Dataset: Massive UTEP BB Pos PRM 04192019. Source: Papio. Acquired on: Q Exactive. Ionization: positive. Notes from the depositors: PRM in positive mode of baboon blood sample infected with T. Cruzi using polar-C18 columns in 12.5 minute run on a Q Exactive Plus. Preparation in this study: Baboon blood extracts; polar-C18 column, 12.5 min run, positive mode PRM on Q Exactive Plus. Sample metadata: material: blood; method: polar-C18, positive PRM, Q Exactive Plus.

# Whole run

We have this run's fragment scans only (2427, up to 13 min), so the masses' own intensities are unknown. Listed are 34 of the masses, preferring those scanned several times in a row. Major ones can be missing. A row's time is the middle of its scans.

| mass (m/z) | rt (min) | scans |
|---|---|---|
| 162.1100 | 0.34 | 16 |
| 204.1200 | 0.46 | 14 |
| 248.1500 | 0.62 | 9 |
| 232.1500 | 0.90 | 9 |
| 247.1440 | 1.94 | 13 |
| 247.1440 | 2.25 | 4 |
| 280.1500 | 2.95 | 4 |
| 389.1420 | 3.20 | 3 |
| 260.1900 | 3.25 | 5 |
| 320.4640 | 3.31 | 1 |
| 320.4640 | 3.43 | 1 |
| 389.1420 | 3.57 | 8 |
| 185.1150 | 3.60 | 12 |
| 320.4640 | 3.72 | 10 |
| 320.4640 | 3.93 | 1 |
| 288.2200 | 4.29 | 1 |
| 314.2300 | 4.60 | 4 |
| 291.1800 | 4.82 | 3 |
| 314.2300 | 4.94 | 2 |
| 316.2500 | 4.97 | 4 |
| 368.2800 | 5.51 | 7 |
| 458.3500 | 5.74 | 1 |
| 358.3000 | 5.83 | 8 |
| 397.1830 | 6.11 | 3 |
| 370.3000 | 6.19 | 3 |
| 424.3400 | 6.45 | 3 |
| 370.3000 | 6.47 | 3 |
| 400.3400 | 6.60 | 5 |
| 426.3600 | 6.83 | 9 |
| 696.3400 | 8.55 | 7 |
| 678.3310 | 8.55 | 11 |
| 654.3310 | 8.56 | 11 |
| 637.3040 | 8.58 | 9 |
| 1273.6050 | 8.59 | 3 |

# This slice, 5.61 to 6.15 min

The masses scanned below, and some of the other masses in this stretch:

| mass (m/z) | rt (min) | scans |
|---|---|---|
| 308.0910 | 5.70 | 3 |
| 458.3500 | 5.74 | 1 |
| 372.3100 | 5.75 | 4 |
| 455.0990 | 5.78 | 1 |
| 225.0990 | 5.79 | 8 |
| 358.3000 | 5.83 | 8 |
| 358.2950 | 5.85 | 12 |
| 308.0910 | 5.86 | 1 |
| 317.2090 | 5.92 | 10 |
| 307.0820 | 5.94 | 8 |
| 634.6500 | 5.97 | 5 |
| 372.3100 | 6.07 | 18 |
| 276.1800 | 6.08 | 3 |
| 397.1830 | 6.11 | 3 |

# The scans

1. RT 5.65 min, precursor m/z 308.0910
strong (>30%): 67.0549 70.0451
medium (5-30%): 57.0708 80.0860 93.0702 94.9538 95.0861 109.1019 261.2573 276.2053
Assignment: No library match. No formula scored well. By mass alone: 109.1019 C8H13+, 95.0861 C7H11+, 93.0702 C7H9+, 67.0549 C5H7+, 57.0708 C4H9+.

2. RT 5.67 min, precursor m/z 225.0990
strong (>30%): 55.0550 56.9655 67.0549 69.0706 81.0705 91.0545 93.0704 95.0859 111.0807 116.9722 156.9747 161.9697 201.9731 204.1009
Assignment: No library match. No formula scored well. By mass alone: 95.0859 C7H11+, 93.0704 C7H9+, 91.0545 C7H7+, 81.0705 C6H9+, 69.0706 C5H9+, 67.0549 C5H7+, 55.0550 C4H7+. Commonly read as 91.0545 (benzyl or tropylium), though other structures fit.

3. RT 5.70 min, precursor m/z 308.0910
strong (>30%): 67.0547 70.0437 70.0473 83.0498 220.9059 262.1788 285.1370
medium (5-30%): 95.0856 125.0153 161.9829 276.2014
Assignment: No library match. No formula scored well. By mass alone: 95.0856 C7H11+, 67.0547 C5H7+.

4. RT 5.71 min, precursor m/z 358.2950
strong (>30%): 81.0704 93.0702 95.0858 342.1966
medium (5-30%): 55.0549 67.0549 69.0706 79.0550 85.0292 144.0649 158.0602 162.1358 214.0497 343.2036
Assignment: The ion is C20H40NO4+. This scan alone may not settle the call.
Assigned peaks:
- m/z 144.0649 C6H10NO3+
- m/z 95.0858 C7H11+
- m/z 93.0702 C7H9+
- m/z 85.0292 C4H5O2+
- m/z 81.0704 C6H9+
- m/z 79.0550 C6H7+
- m/z 69.0706 C5H9+
- m/z 67.0549 C5H7+
- m/z 55.0549 C4H7+

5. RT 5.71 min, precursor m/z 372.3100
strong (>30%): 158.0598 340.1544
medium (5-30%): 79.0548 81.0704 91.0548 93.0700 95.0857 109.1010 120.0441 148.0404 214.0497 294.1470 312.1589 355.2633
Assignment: The ion is C21H42NO4+. This scan alone may not settle the call.

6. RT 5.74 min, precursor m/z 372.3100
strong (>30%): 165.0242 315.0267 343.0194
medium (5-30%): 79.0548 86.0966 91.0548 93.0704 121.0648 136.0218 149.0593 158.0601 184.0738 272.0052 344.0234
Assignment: The ion is C21H42NO4+. This scan alone may not settle the call. Some main peaks are unassigned, so the spectrum may be mixed.

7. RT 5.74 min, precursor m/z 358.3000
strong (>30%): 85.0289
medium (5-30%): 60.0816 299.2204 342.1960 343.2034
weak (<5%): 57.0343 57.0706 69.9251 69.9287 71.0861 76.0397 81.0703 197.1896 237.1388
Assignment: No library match. No formula scored well. By mass alone: 85.0289 C4H5O2+, 60.0816 C3H10N+. Commonly read as 85.0289 (the acylcarnitine marker), though other structures fit.

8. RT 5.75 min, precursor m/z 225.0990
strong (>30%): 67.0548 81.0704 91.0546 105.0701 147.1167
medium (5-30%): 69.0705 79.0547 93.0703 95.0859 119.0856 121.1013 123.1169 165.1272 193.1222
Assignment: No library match. No formula scored well. By mass alone: 121.1013 C9H13+, 119.0856 C9H11+, 105.0701 C8H9+, 95.0859 C7H11+, 93.0703 C7H9+, 91.0546 C7H7+, 81.0704 C6H9+, 79.0547 C6H7+, 69.0705 C5H9+, 67.0548 C5H7+. Commonly read as 91.0546 (benzyl or tropylium), though other structures fit.

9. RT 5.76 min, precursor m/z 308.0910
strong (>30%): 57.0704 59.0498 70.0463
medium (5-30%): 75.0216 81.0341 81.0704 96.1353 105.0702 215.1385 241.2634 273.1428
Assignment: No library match. No formula scored well. By mass alone: 105.0702 C8H9+, 81.0704 C6H9+, 59.0498 C3H7O+, 57.0704 C4H9+.

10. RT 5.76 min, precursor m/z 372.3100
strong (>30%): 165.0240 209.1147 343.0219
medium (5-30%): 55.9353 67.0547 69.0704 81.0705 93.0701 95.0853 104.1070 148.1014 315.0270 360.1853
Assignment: The ion is C21H42NO4+. This scan alone may not settle the call.

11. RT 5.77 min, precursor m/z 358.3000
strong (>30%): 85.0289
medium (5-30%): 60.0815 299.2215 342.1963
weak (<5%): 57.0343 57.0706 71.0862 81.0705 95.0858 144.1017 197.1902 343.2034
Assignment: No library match. No formula scored well. By mass alone: 85.0289 C4H5O2+, 60.0815 C3H10N+. Commonly read as 85.0289 (the acylcarnitine marker), though other structures fit.

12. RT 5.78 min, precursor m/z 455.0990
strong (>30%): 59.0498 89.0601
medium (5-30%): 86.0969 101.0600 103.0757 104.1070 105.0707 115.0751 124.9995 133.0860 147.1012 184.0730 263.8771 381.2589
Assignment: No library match. No formula scored well. By mass alone: 105.0707 C8H9+, 104.1070 C5H14NO+, 89.0601 C4H9O2+, 86.0969 C5H12N+, 59.0498 C3H7O+. Commonly read as 89.0601 (polyethylene glycol unit), though other structures fit.

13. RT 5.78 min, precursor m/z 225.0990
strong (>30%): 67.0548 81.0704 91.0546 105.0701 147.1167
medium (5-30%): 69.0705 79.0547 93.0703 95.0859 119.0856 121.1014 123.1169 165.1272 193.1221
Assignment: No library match. No formula scored well. By mass alone: 121.1014 C9H13+, 119.0856 C9H11+, 105.0701 C8H9+, 95.0859 C7H11+, 93.0703 C7H9+, 91.0546 C7H7+, 81.0704 C6H9+, 79.0547 C6H7+, 69.0705 C5H9+, 67.0548 C5H7+. Commonly read as 91.0546 (benzyl or tropylium), though other structures fit.

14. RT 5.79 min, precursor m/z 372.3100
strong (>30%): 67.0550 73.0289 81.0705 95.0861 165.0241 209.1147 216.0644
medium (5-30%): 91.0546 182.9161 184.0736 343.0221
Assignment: The ion is C21H42NO4+. This scan alone may not settle the call.

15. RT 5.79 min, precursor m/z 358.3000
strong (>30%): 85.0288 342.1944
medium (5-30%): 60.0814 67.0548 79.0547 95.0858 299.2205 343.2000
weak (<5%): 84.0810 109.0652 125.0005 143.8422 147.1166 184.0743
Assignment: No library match. No formula scored well. By mass alone: 95.0858 C7H11+, 85.0288 C4H5O2+, 79.0547 C6H7+, 67.0548 C5H7+, 60.0814 C3H10N+. Commonly read as 85.0288 (the acylcarnitine marker), though other structures fit.

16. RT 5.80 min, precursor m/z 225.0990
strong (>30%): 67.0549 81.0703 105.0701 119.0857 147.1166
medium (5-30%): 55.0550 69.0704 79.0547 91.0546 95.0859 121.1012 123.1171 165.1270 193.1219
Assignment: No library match. No formula scored well. By mass alone: 119.0857 C9H11+, 105.0701 C8H9+, 95.0859 C7H11+, 91.0546 C7H7+, 81.0703 C6H9+, 79.0547 C6H7+, 69.0704 C5H9+, 67.0549 C5H7+, 55.0550 C4H7+. Commonly read as 91.0546 (benzyl or tropylium), though other structures fit.

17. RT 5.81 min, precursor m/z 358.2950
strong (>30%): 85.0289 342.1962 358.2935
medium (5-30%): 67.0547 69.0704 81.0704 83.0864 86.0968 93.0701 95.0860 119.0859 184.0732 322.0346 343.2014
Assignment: Ion formula probably C20H40NO4+.
Assigned peaks:
- m/z 358.2935 C20H40NO4+ precursor
- m/z 119.0859 C9H11+
- m/z 95.0860 C7H11+
- m/z 93.0701 C7H9+
- m/z 86.0968 C5H12N+
- m/z 85.0289 C4H5O2+
- m/z 83.0864 C6H11+
- m/z 81.0704 C6H9+
- m/z 69.0704 C5H9+
- m/z 67.0547 C5H7+

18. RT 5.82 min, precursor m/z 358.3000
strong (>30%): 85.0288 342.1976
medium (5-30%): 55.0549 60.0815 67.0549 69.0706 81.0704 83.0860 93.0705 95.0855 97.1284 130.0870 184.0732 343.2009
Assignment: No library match. No formula scored well. By mass alone: 93.0705 C7H9+, 85.0288 C4H5O2+, 83.0860 C6H11+, 81.0704 C6H9+, 69.0706 C5H9+, 67.0549 C5H7+, 60.0815 C3H10N+, 55.0549 C4H7+. Commonly read as 85.0288 (the acylcarnitine marker), though other structures fit.

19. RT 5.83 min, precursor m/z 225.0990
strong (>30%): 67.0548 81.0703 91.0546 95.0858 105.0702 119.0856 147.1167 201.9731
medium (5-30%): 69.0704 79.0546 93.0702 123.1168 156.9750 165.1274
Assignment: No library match. No formula scored well. By mass alone: 119.0856 C9H11+, 105.0702 C8H9+, 95.0858 C7H11+, 93.0702 C7H9+, 91.0546 C7H7+, 81.0703 C6H9+, 79.0546 C6H7+, 69.0704 C5H9+, 67.0548 C5H7+. Commonly read as 91.0546 (benzyl or tropylium), though other structures fit.

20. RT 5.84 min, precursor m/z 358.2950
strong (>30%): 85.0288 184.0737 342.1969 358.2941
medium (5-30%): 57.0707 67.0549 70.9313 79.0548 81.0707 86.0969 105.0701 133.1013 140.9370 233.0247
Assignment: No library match. No formula scored well. By mass alone: 133.1013 C10H13+, 105.0701 C8H9+, 86.0969 C5H12N+, 85.0288 C4H5O2+, 81.0707 C6H9+, 79.0548 C6H7+, 67.0549 C5H7+, 57.0707 C4H9+.

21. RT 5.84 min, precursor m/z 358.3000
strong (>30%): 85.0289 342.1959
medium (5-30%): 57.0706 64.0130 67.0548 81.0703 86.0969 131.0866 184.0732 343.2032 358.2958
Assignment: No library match. No formula scored well. By mass alone: 131.0866 C10H11+, 86.0969 C5H12N+, 85.0289 C4H5O2+, 81.0703 C6H9+, 67.0548 C5H7+, 57.0706 C4H9+.

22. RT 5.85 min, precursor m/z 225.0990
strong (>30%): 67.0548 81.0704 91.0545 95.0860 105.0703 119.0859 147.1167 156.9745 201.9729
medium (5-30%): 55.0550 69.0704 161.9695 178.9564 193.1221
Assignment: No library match. No formula scored well. By mass alone: 119.0859 C9H11+, 105.0703 C8H9+, 95.0860 C7H11+, 91.0545 C7H7+, 81.0704 C6H9+, 69.0704 C5H9+, 67.0548 C5H7+, 55.0550 C4H7+. Commonly read as 91.0545 (benzyl or tropylium), though other structures fit.

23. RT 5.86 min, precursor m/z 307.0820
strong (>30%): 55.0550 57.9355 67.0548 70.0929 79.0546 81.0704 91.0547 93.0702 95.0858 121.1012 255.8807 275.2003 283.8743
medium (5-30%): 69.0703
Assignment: Ion formula probably C16H11N4O3+. The call may need more than this one scan.

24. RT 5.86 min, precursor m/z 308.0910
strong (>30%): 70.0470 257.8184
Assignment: Ion formula probably C16H15NNaO4+. This ion alone may not settle the call.

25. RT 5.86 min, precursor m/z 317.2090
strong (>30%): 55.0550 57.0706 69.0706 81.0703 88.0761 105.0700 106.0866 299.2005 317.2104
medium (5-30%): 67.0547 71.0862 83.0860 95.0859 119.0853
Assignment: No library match. Ranked ion formulas (unconfirmed): C15H29N2O5+, score 0.20. Neutral losses: H2O to 299.2005. By mass alone: 106.0866 C4H12NO2+, 105.0700 C8H9+, 95.0859 C7H11+, 88.0761 C4H10NO+, 83.0860 C6H11+, 81.0703 C6H9+, 71.0862 C5H11+, 69.0706 C5H9+, 67.0547 C5H7+, 57.0706 C4H9+, 55.0550 C4H7+.

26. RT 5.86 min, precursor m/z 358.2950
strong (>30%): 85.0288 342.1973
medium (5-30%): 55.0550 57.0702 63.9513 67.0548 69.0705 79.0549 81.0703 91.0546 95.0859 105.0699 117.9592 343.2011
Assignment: The ion is C20H40NO4+. This scan alone may not settle the call.
Assigned peaks:
- m/z 105.0699 C8H9+
- m/z 95.0859 C7H11+
- m/z 91.0546 C7H7+
- m/z 85.0288 C4H5O2+
- m/z 81.0703 C6H9+
- m/z 79.0549 C6H7+
- m/z 69.0705 C5H9+
- m/z 67.0548 C5H7+
- m/z 57.0702 C4H9+
- m/z 55.0550 C4H7+

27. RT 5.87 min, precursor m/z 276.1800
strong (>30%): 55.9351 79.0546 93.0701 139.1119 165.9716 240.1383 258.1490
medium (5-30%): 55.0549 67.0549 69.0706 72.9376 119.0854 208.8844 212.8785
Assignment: Ion formula probably C13H26NO5+. This scan alone may not settle the call.
Assigned peaks:
- m/z 139.1119 C9H15O+
- m/z 119.0854 C9H11+
- m/z 93.0701 C7H9+
- m/z 79.0546 C6H7+
- m/z 69.0706 C5H9+
- m/z 67.0549 C5H7+
- m/z 55.0549 C4H7+

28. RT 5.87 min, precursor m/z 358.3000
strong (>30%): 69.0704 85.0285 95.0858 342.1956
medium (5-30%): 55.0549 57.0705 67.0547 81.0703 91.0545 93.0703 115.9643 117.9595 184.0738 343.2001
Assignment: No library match. No formula scored well. By mass alone: 95.0858 C7H11+, 93.0703 C7H9+, 91.0545 C7H7+, 85.0285 C4H5O2+, 81.0703 C6H9+, 69.0704 C5H9+, 67.0547 C5H7+, 57.0705 C4H9+, 55.0549 C4H7+. Commonly read as 91.0545 (benzyl or tropylium), though other structures fit.

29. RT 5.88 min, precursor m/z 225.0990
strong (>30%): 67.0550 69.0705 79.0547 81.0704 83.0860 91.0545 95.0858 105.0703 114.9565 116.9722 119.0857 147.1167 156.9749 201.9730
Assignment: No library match. No formula scored well. By mass alone: 119.0857 C9H11+, 105.0703 C8H9+, 95.0858 C7H11+, 91.0545 C7H7+, 83.0860 C6H11+, 81.0704 C6H9+, 79.0547 C6H7+, 69.0705 C5H9+, 67.0550 C5H7+. Commonly read as 91.0545 (benzyl or tropylium), though other structures fit.

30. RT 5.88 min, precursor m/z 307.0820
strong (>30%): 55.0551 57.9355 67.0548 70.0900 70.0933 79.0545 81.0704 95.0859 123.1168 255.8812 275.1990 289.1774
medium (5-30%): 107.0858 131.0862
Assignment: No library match. No formula scored well. By mass alone: 131.0862 C10H11+, 107.0858 C8H11+, 95.0859 C7H11+, 81.0704 C6H9+, 79.0545 C6H7+, 67.0548 C5H7+, 55.0551 C4H7+.

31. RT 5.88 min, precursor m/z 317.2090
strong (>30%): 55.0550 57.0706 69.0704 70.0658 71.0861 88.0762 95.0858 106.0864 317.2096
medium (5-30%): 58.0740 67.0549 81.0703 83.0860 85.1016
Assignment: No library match. Ranked ion formulas (unconfirmed): C15H29N2O5+, score 0.52. If right, neutral C15H28N2O5, [M+H]+. If C15H29N2O5+: assigned product ions: 106.0864 C4H12NO2+, 95.0858 C7H11+, 88.0762 C4H10NO+, 85.1016 C6H13+, 83.0860 C6H11+, 81.0703 C6H9+, 71.0861 C5H11+, 70.0658 C4H8N+, 69.0704 C5H9+, 67.0549 C5H7+, 57.0706 C4H9+, 55.0550 C4H7+.

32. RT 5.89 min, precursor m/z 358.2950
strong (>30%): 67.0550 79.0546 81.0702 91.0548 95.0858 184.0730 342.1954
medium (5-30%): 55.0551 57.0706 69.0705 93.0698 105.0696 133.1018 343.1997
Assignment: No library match. No formula scored well. By mass alone: 133.1018 C10H13+, 95.0858 C7H11+, 91.0548 C7H7+, 81.0702 C6H9+, 79.0546 C6H7+, 69.0705 C5H9+, 67.0550 C5H7+, 57.0706 C4H9+, 55.0551 C4H7+. Commonly read as 91.0548 (benzyl or tropylium), though other structures fit.

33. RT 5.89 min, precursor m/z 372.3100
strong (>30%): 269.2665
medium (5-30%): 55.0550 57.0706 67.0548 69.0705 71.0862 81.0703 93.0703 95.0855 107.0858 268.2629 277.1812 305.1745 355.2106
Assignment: Ion formula probably C21H42NO4+. This scan alone may not settle the call.

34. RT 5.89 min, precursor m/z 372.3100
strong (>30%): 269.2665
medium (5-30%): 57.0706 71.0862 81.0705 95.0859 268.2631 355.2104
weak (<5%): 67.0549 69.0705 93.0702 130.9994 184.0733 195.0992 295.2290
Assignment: Ion formula probably C21H42NO4+. This scan alone may not settle the call.

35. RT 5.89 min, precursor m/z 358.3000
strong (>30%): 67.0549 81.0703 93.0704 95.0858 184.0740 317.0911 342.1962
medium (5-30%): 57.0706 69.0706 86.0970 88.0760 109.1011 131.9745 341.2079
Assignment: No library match. No formula scored well. By mass alone: 95.0858 C7H11+, 93.0704 C7H9+, 88.0760 C4H10NO+, 86.0970 C5H12N+, 81.0703 C6H9+, 69.0706 C5H9+, 67.0549 C5H7+, 57.0706 C4H9+.

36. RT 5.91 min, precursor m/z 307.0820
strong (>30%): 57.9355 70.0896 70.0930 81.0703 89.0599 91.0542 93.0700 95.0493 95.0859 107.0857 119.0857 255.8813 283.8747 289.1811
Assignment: Ion formula probably C16H11N4O3+. The call may need more than this one scan.

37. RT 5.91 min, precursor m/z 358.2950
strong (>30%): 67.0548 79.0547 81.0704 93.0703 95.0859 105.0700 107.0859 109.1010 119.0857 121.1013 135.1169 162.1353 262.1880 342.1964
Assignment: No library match. Ranked ion formulas (unconfirmed): C20H40NO4+, score 0.27. By mass alone: 121.1013 C9H13+, 119.0857 C9H11+, 107.0859 C8H11+, 105.0700 C8H9+, 95.0859 C7H11+, 93.0703 C7H9+, 81.0704 C6H9+, 79.0547 C6H7+, 67.0548 C5H7+.

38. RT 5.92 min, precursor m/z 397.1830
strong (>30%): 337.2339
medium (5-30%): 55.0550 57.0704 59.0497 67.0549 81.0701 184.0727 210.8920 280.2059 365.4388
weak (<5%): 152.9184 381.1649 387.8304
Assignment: The ion is C18H30NaO8+. This scan alone may not settle the call.

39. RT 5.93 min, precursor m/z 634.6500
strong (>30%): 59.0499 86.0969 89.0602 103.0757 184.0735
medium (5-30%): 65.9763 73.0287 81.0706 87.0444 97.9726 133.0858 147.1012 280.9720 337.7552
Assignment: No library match. No formula scored well. By mass alone: 89.0602 C4H9O2+, 87.0444 C4H7O2+, 86.0969 C5H12N+, 81.0706 C6H9+, 73.0287 C3H5O2+, 59.0499 C3H7O+. Commonly read as 89.0602 (polyethylene glycol unit), though other structures fit.

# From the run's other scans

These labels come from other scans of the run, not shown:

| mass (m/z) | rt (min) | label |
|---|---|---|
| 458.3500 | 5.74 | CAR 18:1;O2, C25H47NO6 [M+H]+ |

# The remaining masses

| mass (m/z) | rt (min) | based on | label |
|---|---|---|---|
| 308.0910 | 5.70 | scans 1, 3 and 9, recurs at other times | unknown (perhaps background, or a peak's tail) |
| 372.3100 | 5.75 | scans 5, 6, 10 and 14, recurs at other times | probably C21H42NO4+ (perhaps background, or a peak's tail) |
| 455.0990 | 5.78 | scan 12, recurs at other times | unknown (perhaps background, or a peak's tail) |
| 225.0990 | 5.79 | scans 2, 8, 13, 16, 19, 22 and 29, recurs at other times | unknown (perhaps background, or a peak's tail) |
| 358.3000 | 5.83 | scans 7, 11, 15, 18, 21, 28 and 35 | unknown |
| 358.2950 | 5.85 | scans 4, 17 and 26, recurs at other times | probably C20H40NO4+ (perhaps background, or a peak's tail) |
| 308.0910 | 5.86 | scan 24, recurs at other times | tentatively C16H15NNaO4+ (perhaps background, or a peak's tail) |
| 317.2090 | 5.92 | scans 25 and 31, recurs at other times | unknown (perhaps background, or a peak's tail) |
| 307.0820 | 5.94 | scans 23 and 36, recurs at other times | tentatively C16H11N4O3+ (perhaps background, or a peak's tail) |
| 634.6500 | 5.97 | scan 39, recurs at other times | unknown (perhaps background, or a peak's tail) |
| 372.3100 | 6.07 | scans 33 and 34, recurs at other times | tentatively C21H42NO4+ (perhaps background, or a peak's tail) |
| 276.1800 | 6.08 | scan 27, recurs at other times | tentatively C13H26NO5+ (perhaps background, or a peak's tail) |
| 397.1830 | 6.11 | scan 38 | probably C18H30NaO8+ |